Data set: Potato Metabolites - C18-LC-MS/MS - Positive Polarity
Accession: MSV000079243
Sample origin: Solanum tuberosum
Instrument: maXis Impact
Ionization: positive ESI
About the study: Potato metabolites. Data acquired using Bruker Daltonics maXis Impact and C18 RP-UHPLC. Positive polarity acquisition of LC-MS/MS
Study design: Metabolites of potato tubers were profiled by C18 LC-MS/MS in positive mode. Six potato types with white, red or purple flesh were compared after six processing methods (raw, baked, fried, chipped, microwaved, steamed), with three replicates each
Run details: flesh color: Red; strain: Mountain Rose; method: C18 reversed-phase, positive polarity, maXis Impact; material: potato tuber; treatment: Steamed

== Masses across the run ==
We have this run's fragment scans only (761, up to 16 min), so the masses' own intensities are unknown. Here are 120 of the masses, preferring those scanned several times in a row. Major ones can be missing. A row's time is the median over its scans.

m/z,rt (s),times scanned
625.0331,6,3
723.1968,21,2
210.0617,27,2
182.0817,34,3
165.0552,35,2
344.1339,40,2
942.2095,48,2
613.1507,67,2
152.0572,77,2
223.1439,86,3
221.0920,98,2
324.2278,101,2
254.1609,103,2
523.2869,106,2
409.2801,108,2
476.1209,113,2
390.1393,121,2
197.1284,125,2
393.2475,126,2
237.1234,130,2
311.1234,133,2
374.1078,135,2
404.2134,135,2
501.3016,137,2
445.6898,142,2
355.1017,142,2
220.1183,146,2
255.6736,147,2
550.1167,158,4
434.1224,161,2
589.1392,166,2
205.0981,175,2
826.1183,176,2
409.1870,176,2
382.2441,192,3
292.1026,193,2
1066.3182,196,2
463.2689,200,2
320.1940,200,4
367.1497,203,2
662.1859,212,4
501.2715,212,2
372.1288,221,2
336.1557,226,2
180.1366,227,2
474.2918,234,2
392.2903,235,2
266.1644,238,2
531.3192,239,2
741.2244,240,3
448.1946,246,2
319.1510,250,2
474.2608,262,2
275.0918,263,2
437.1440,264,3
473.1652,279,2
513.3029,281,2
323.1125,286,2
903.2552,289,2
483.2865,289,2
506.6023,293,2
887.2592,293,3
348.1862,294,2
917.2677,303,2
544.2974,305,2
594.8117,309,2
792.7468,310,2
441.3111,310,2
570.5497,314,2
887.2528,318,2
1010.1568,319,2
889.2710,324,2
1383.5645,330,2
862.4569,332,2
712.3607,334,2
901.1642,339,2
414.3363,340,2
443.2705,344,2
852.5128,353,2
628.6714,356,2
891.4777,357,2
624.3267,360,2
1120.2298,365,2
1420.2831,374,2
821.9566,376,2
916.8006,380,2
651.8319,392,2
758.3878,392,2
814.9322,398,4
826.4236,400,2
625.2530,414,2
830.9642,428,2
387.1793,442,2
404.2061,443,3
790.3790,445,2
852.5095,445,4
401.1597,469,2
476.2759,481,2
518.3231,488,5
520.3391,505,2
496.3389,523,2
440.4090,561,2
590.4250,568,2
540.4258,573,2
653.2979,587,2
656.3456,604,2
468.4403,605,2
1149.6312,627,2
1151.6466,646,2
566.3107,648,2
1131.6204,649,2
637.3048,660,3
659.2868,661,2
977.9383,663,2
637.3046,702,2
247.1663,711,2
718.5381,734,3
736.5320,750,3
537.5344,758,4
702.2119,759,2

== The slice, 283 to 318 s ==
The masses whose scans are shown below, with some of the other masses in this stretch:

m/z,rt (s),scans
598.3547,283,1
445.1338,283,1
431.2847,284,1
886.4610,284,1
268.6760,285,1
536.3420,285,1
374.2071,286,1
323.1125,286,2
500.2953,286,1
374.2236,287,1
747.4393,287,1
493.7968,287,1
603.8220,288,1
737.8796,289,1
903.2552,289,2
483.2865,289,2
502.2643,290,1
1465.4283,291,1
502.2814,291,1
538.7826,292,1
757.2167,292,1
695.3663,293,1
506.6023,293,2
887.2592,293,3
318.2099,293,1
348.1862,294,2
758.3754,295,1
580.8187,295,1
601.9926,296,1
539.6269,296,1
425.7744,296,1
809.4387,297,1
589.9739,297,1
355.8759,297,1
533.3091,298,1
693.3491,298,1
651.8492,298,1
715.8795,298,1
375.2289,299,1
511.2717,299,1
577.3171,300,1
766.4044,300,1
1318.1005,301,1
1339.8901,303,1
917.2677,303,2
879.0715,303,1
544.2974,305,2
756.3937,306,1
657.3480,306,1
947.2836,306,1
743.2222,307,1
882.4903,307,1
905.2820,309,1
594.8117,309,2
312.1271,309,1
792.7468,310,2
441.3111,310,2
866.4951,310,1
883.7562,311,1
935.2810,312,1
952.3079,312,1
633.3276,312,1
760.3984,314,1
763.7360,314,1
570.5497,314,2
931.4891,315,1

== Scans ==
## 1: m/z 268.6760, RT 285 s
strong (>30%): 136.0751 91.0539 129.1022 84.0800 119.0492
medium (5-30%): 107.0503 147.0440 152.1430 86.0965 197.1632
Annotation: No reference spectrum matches. No formula scored well.

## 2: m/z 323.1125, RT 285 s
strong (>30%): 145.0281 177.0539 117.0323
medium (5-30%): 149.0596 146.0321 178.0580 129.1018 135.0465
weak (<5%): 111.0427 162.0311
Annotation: [M+H-H2O]+ of C16H20O8; a weak lead is COc1cc(C=CC(=O)OC2C(C)OC(O)C(O)C2O)ccc1O or something close to it. Likely class: Cinnamic acids and derivatives.
Candidates for C16H20O8 [M+H-H2O]+, with the chance of each: COc1cc(C=CC(=O)OC2C(C)OC(O)C(O)C2O)ccc1O 40%; COc1cc(C=CC(=O)OC2C(O)C(C)OC(O)C2O)ccc1O 6%; COc1cc(C=CC(=O)OC2C(O)OC(C)C(O)C2O)ccc1O 6%; none of these 48%
Fragment ions: 177.0539 C10H9O3+; 149.0596 C9H9O2+; 145.0281 C9H5O2+; 117.0323 C8H5O+

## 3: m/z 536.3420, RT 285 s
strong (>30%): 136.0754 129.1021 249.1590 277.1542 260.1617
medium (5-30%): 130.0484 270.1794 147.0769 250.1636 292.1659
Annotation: C27H46N5O6+; most likely C27H45N5O6 as [M+H]+. No structure assigned. Likely class: Polypeptides.
Fragment ions: 292.1659 C15H22N3O3+; 277.1542 C15H21N2O3+; 260.1617 C11H22N3O4+; 249.1590 C14H21N2O2+; 147.0769 C5H11N2O3+; 136.0754 C8H10NO+

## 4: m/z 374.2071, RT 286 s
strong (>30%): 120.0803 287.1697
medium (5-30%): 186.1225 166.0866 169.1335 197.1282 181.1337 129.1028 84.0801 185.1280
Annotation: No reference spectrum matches. No formula scored well. Small ions: 84.0801 C5H10N+.

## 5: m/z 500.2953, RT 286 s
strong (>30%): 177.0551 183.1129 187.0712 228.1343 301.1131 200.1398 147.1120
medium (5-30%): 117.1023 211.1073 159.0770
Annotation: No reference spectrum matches. No formula scored well. Small ions: 147.1120 C6H15N2O2+, 117.1023 C5H13N2O+.

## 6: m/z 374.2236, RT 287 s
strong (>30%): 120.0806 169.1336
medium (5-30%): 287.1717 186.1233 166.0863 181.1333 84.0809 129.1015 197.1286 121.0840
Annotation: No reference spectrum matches. No formula scored well. Small ions: 120.0806 C8H10N+, 84.0809 C5H10N+.

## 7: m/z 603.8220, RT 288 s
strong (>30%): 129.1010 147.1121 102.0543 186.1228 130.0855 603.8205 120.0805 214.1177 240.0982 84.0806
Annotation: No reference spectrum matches. No formula scored well. Small ions: 147.1121 C6H15N2O2+, 120.0805 C8H10N+, 102.0543 C4H8NO2+, 84.0806 C5H10N+.

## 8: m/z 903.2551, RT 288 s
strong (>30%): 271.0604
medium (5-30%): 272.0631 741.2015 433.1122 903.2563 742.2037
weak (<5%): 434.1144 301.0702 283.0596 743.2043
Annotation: C42H47O22+; most likely C42H47O22 as [M]+. No structure assigned. Likely class: Flavonoids.
Candidates, with the chance of each: O=C(C=Cc1ccc(O)cc1)OCC1OC(Oc2cc3c(OC4OC(CO)C(O)C(O)C4O)cc(=O)cc-3oc2-c2ccc(O)cc2)C(OC2OC(CO)C(O)C(O)C2O)C(O)C1O as [M+H]+ 5%; O=C(C=Cc1ccc(O)cc1)OCC1OC(OC2C(Oc3cc4c(OC5OC(CO)C(O)C(O)C5O)cc(O)cc4[o+]c3-c3ccc(O)cc3)OC(CO)C(O)C2O)C(O)C(O)C1O as [M]+ 5%; none of these 90%
Fragment ions: 903.2563 C42H47O22+ (precursor); 741.2015 C36H37O17+; 433.1122 C21H21O10+; 271.0604 C15H11O5+

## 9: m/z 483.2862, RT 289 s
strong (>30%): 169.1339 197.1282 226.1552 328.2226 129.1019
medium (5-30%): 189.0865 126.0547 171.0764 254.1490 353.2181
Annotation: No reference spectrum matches. No formula scored well.

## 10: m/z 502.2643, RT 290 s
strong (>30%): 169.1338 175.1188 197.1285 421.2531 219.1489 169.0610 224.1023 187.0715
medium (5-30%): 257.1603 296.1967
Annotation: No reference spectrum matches. No formula scored well.

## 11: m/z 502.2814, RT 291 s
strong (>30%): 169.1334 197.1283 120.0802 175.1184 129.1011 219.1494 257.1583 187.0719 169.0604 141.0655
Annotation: Best ion formula, uncertain: C28H40NO7+. The call may need more than this one scan. Much of the strong signal is not assigned to this ion.

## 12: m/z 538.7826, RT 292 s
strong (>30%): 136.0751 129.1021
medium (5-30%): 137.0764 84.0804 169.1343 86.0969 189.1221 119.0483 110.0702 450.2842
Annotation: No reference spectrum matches. No formula scored well. Small ions: 86.0969 C5H12N+, 84.0804 C5H10N+.

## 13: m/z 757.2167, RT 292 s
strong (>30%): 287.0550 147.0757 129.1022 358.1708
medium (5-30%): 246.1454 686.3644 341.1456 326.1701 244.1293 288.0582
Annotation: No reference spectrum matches. No formula scored well. Small ions: 147.0757 C5H11N2O3+.

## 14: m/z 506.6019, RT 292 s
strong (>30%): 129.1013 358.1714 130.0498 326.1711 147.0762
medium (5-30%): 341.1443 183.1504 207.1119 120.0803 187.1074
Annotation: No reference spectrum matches. No formula scored well. Small ions: 130.0498 C5H8NO3+.

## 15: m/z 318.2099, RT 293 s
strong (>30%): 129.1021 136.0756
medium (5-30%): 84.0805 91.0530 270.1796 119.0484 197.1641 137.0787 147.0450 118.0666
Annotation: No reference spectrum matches. No formula scored well. Small ions: 84.0805 C5H10N+.

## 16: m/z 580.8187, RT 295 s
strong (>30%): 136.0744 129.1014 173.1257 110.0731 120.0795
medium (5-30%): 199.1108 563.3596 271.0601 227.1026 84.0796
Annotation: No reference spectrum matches. No formula scored well. Small ions: 84.0796 C5H10N+.

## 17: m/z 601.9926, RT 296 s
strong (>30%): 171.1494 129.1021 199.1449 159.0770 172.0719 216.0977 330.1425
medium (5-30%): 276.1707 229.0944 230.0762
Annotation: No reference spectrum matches. No formula scored well.

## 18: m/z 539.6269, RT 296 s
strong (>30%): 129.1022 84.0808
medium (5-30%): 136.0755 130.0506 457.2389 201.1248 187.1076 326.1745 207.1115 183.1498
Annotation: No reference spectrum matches. No formula scored well. Small ions: 130.0506 C5H8NO3+, 84.0808 C5H10N+.

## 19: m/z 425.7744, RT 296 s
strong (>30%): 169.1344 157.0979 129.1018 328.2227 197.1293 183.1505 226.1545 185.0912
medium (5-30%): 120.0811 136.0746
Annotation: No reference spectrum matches. No formula scored well. Small ions: 169.1344 C9H17N2O+, 120.0811 C8H10N+.

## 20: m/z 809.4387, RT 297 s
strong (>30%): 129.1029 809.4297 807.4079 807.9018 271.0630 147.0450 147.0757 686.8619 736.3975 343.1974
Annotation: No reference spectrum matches. No formula scored well. Small ions: 147.0757 C5H11N2O3+.

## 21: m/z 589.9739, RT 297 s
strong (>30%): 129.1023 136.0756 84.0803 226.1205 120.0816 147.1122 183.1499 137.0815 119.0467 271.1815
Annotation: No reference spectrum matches. No formula scored well. Small ions: 147.1122 C6H15N2O2+, 120.0816 C8H10N+, 84.0803 C5H10N+.

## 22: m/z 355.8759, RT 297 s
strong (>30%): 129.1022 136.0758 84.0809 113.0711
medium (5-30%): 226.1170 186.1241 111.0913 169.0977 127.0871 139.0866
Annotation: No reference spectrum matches. No formula scored well. Small ions: 113.0711 C5H9N2O+, 111.0913 C6H11N2+, 84.0809 C5H10N+.

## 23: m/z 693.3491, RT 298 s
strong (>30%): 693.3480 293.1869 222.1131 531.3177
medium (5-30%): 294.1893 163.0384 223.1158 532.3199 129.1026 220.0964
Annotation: [M+H]+ of C37H48N4O9, probably O=C(C=Cc1ccc(O)c(O)c1)NCCCN(CCCCNCCCNC(=O)CCc1ccc(O)c(O)c1)C(=O)CCc1ccc(O)c(O)c1. Likely class: Phenols.
Candidates for C37H48N4O9 [M+H]+, with the chance of each: O=C(C=Cc1ccc(O)c(O)c1)NCCCN(CCCCNCCCNC(=O)CCc1ccc(O)c(O)c1)C(=O)CCc1ccc(O)c(O)c1 73%; none of these 27%
Fragment ions: 693.3480 C37H49N4O9+ (precursor); 531.3177 C28H43N4O6+; 293.1869 C16H25N2O3+ (*CCCCNCCCNC(=O)CCc1ccc(O)c(O)c1); 222.1131 C12H16NO3+; 220.0964 C12H14NO3+; 163.0384 C9H7O3+ caffeoyl acylium

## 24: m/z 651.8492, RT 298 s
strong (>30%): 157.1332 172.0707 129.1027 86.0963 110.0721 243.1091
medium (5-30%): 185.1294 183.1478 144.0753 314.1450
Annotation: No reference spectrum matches. No formula scored well. Small ions: 172.0707 C6H10N3O3+, 86.0963 C5H12N+.

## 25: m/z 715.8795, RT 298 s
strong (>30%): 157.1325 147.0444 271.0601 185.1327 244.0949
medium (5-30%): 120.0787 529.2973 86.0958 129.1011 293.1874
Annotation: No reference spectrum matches. No formula scored well. Small ions: 86.0958 C5H12N+.

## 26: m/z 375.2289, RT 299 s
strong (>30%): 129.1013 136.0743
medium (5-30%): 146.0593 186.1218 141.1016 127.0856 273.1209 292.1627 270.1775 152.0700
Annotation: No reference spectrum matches. No formula scored well.

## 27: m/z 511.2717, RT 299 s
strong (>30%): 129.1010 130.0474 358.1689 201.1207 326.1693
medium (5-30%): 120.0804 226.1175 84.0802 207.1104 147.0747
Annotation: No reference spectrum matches. No formula scored well. Small ions: 120.0804 C8H10N+, 84.0802 C5H10N+.

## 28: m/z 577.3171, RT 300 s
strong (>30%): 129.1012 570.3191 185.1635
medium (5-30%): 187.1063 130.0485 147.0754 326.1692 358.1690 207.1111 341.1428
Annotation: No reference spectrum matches. No formula scored well. Small ions: 147.0754 C5H11N2O3+.

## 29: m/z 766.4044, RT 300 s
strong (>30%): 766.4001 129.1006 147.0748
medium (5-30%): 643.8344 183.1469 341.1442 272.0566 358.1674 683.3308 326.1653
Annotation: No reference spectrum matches. No formula scored well.

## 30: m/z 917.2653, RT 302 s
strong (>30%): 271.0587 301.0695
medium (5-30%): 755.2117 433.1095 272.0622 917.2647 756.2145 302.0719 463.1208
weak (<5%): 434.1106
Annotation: Best ion formula, uncertain: C39H49O25+.
Fragment ions: 917.2647 C39H49O25+ (precursor); 433.1095 C28H17O5+; 301.0695 C16H13O6+; 271.0587 C15H11O5+

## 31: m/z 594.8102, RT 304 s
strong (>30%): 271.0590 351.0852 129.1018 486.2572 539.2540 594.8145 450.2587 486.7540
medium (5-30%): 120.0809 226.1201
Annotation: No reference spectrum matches. No formula scored well. Small ions: 120.0809 C8H10N+.

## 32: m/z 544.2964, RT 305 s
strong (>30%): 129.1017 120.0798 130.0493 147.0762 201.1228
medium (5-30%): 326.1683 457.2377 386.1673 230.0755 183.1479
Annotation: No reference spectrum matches. No formula scored well. Small ions: 147.0762 C5H11N2O3+.

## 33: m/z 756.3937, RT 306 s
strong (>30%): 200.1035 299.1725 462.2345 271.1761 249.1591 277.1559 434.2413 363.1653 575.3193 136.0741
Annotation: C37H54N7O10+; most likely C37H53N7O10 as [M+H]+. No structure assigned. Likely class: Carboxylic acids and derivatives.
Fragment ions: 277.1559 C15H21N2O3+; 271.1761 C12H23N4O3+; 249.1591 C14H21N2O2+; 200.1035 C8H14N3O3+

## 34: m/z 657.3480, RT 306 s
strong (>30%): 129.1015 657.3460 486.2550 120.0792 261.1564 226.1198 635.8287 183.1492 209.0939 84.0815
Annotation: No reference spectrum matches. No formula scored well. Small ions: 84.0815 C5H10N+.

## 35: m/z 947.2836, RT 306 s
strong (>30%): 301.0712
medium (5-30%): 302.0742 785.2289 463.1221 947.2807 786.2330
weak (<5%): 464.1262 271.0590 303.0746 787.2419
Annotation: [M]+ of C44H51O23; a weak lead is COc1cc(C=CC(=O)OC2C(C)OC(OCC3OC(Oc4cc5c(OC6OC(CO)C(O)C(O)C6O)cc(O)cc5[o+]c4-c4ccc(O)c(OC)c4)C(O)C(O)C3O)C(O)C2O)ccc1O or something close to it. Likely class: Flavonoids.
Candidates for C44H51O23 [M]+, with the chance of each: COc1cc(C=CC(=O)OC2C(C)OC(OCC3OC(Oc4cc5c(OC6OC(CO)C(O)C(O)C6O)cc(O)cc5[o+]c4-c4ccc(O)c(OC)c4)C(O)C(O)C3O)C(O)C2O)ccc1O 16%; none of these 84%
Fragment ions: 947.2807 C44H51O23+ (precursor); 785.2289 C38H41O18+; 463.1221 C22H23O11+; 301.0712 C16H13O6+

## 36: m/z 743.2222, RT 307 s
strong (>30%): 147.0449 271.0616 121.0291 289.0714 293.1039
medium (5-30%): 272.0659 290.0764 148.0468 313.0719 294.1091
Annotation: C36H39O17+; most likely C36H38O17 as [M+H]+. No structure assigned.
Fragment ions: 313.0719 C17H13O6+; 293.1039 C15H17O6+; 289.0714 C15H13O6+; 271.0616 C15H11O5+; 147.0449 C9H7O2+; 121.0291 C7H5O2+

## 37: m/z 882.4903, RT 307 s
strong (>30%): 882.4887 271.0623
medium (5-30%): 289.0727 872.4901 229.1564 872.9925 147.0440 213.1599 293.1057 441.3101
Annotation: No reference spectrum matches. No formula scored well.

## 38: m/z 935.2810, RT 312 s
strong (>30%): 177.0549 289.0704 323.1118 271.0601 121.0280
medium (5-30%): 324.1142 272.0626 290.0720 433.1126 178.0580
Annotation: C43H51O23+; most likely C43H50O23 as [M+H]+. No structure assigned.
Candidates for C43H50O23 [M+H]+, with the chance of each: COc1cc(C=CC(=O)OC2C(C)OC(OCC3OC(OC4=C(c5ccc(O)c(O)c5)OC5=CC(O)C=C(OC6OC(CO)C(O)C(O)C6O)C5=C4)C(O)C(O)C3O)C(O)C2O)ccc1O (in silico) 16%; none of these 84%
Fragment ions: 433.1126 C21H21O10+; 323.1118 C16H19O7+; 289.0704 C15H13O6+; 271.0601 C15H11O5+; 177.0549 C10H9O3+; 121.0280 C7H5O2+

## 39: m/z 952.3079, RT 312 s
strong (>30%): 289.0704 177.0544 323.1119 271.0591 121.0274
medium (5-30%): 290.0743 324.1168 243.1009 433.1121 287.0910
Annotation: Appears at about the same time as scan 38, and the two masses fit one molecule, C43H50O23, as [M+H]+ there and [M+NH4]+ here. The ion is then C43H54NO23+.
Candidates for C43H50O23 [M+NH4]+, with the chance of each: COc1cc(C=CC(=O)OC2C(C)OC(OCC3OC(OC4=C(c5ccc(O)c(O)c5)OC5=CC(O)C=C(OC6OC(CO)C(O)C(O)C6O)C5=C4)C(O)C(O)C3O)C(O)C2O)ccc1O (in silico) 19%; none of these 81%
Fragment ions: 433.1121 C21H21O10+; 323.1119 C16H19O7+; 289.0704 C15H13O6+; 287.0910 C16H15O5+; 271.0591 C15H11O5+; 243.1009 C15H15O3+; 177.0544 C10H9O3+; 121.0274 C7H5O2+

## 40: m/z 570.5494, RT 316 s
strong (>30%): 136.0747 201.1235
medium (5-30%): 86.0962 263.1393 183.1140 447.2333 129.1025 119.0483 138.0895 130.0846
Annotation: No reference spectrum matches. No formula scored well. Small ions: 86.0962 C5H12N+.

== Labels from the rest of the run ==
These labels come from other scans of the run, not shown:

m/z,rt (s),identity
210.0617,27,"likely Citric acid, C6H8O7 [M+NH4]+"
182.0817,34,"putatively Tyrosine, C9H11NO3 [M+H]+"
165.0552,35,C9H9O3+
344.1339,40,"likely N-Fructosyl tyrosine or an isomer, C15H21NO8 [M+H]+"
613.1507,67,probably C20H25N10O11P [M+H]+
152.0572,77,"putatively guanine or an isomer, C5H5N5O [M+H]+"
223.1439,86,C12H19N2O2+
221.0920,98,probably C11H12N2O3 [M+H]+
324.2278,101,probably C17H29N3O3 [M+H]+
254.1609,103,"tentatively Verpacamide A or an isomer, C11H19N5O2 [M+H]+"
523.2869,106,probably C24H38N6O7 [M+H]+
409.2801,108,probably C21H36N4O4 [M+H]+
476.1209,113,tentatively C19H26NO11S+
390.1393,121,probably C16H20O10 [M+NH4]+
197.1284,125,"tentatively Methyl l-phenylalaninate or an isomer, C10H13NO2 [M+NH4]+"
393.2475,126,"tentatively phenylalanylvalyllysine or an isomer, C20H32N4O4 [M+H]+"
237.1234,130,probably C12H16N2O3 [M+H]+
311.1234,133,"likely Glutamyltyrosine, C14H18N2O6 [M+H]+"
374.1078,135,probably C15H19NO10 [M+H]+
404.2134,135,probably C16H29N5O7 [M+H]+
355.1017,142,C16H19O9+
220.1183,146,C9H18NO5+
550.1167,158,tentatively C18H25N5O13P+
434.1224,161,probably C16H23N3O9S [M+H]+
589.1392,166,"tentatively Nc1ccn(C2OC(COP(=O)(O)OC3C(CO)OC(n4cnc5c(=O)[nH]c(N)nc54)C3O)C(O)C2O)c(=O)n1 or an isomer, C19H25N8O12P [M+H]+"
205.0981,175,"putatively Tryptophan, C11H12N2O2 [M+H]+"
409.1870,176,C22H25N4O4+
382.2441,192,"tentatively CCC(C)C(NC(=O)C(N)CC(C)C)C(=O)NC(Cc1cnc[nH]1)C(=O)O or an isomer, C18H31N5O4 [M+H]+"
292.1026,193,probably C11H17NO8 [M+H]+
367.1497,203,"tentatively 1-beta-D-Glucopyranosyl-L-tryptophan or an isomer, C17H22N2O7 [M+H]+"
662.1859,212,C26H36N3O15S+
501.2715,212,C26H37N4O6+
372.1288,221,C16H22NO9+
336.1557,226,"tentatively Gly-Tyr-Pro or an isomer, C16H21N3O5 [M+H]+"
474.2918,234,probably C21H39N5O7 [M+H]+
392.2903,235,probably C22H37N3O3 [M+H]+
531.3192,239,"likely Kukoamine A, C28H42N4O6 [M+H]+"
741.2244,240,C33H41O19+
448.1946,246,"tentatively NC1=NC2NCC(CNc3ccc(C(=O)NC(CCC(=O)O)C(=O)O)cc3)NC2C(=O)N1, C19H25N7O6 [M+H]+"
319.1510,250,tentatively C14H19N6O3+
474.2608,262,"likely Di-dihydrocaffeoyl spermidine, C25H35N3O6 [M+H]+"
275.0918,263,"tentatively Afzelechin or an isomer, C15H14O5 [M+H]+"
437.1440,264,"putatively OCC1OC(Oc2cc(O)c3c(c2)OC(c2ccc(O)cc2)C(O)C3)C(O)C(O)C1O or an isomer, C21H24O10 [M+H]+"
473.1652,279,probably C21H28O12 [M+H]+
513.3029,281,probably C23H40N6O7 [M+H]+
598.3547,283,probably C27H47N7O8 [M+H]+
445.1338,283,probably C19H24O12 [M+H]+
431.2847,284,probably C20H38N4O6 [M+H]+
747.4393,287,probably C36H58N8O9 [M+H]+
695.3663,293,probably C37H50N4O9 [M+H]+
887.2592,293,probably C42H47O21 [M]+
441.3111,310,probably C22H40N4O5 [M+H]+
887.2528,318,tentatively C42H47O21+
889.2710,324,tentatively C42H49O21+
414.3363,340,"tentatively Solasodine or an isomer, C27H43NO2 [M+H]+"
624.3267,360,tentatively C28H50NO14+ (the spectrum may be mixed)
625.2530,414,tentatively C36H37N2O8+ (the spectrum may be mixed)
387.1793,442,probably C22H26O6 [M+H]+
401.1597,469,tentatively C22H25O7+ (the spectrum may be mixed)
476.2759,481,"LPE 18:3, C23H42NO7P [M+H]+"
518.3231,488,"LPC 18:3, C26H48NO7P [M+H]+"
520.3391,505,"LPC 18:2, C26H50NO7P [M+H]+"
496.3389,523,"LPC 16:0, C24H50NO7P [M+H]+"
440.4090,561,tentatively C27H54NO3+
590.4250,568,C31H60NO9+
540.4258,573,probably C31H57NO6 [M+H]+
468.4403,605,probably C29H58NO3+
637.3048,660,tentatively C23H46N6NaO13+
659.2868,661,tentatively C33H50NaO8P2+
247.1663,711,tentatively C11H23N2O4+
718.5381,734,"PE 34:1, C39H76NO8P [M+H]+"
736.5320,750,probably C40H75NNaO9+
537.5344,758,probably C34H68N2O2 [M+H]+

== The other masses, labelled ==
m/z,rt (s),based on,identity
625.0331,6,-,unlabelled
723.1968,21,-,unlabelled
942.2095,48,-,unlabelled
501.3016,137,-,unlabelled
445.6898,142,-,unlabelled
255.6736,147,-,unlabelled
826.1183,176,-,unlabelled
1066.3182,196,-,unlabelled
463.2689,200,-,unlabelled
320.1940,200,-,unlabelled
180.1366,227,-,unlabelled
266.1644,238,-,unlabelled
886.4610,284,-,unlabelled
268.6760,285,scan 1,unlabelled
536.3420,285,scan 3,probably C27H45N5O6 [M+H]+
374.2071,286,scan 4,unlabelled
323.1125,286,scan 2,"tentatively COc1cc(C=CC(=O)OC2C(C)OC(O)C(O)C2O)ccc1O or an isomer, C16H20O8 [M+H-H2O]+"
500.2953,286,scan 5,unlabelled
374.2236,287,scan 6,unlabelled
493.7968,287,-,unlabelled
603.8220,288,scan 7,unlabelled
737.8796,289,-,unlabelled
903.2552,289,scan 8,probably C42H47O22 [M]+
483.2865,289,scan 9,unlabelled
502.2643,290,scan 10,unlabelled
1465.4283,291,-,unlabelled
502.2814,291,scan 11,tentatively C28H40NO7+ (the spectrum may be mixed)
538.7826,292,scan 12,unlabelled
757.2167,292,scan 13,unlabelled
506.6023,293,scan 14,unlabelled
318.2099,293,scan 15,unlabelled
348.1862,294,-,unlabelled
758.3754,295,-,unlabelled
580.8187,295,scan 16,unlabelled
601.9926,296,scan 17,unlabelled
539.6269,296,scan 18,unlabelled
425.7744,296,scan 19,unlabelled
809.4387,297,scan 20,unlabelled
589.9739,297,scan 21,unlabelled
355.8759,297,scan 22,unlabelled
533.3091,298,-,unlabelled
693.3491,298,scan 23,"likely O=C(C=Cc1ccc(O)c(O)c1)NCCCN(CCCCNCCCNC(=O)CCc1ccc(O)c(O)c1)C(=O)CCc1ccc(O)c(O)c1, C37H48N4O9 [M+H]+"
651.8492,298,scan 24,unlabelled
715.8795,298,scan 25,unlabelled
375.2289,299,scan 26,unlabelled
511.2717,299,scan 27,unlabelled
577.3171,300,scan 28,unlabelled
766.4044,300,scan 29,unlabelled
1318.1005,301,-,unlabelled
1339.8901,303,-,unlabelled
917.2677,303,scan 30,tentatively C39H49O25+
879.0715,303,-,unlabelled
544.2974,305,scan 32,unlabelled
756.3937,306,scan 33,probably C37H53N7O10 [M+H]+
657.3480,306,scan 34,unlabelled
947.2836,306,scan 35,"tentatively COc1cc(C=CC(=O)OC2C(C)OC(OCC3OC(Oc4cc5c(OC6OC(CO)C(O)C(O)C6O)cc(O)cc5[o+]c4-c4ccc(O)c(OC)c4)C(O)C(O)C3O)C(O)C2O)ccc1O or an isomer, C44H51O23 [M]+"
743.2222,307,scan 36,probably C36H38O17 [M+H]+
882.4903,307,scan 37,unlabelled
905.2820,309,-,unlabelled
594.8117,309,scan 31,unlabelled
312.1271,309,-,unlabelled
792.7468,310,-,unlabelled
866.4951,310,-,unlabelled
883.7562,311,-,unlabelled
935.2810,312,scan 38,probably C43H50O23 [M+H]+
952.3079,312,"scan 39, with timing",probably [M+NH4]+ of the molecule that gives 935.2810 (C43H50O23)
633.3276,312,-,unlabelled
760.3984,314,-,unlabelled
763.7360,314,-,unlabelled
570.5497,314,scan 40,unlabelled
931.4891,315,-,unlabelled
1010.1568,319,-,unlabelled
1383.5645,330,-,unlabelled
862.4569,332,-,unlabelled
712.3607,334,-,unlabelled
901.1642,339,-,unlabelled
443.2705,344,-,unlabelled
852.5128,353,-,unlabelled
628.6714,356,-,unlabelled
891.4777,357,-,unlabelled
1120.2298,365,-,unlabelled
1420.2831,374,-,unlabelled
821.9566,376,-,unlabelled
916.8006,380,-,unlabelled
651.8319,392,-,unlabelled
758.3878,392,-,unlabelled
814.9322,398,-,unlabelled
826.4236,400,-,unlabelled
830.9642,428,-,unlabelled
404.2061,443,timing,probably [M+NH4]+ of the molecule that gives 387.1793 (C22H26O6)
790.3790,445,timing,probably [2M+NH4]+ of the molecule that gives 387.1793 (C22H26O6)
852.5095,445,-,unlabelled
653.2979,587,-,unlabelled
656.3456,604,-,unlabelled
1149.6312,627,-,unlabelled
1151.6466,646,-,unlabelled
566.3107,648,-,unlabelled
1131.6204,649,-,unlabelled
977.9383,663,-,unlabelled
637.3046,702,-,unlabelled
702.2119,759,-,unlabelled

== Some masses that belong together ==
- At 312 s, 2 masses probably come from one molecule, C43H50O23: 935.2810 [M+H]+ and 952.3079 [M+NH4]+.
- At 442 s, 3 masses probably come from one molecule, C22H26O6: 387.1793 [M+H]+, 404.2061 [M+NH4]+ and 790.3790 [2M+NH4]+.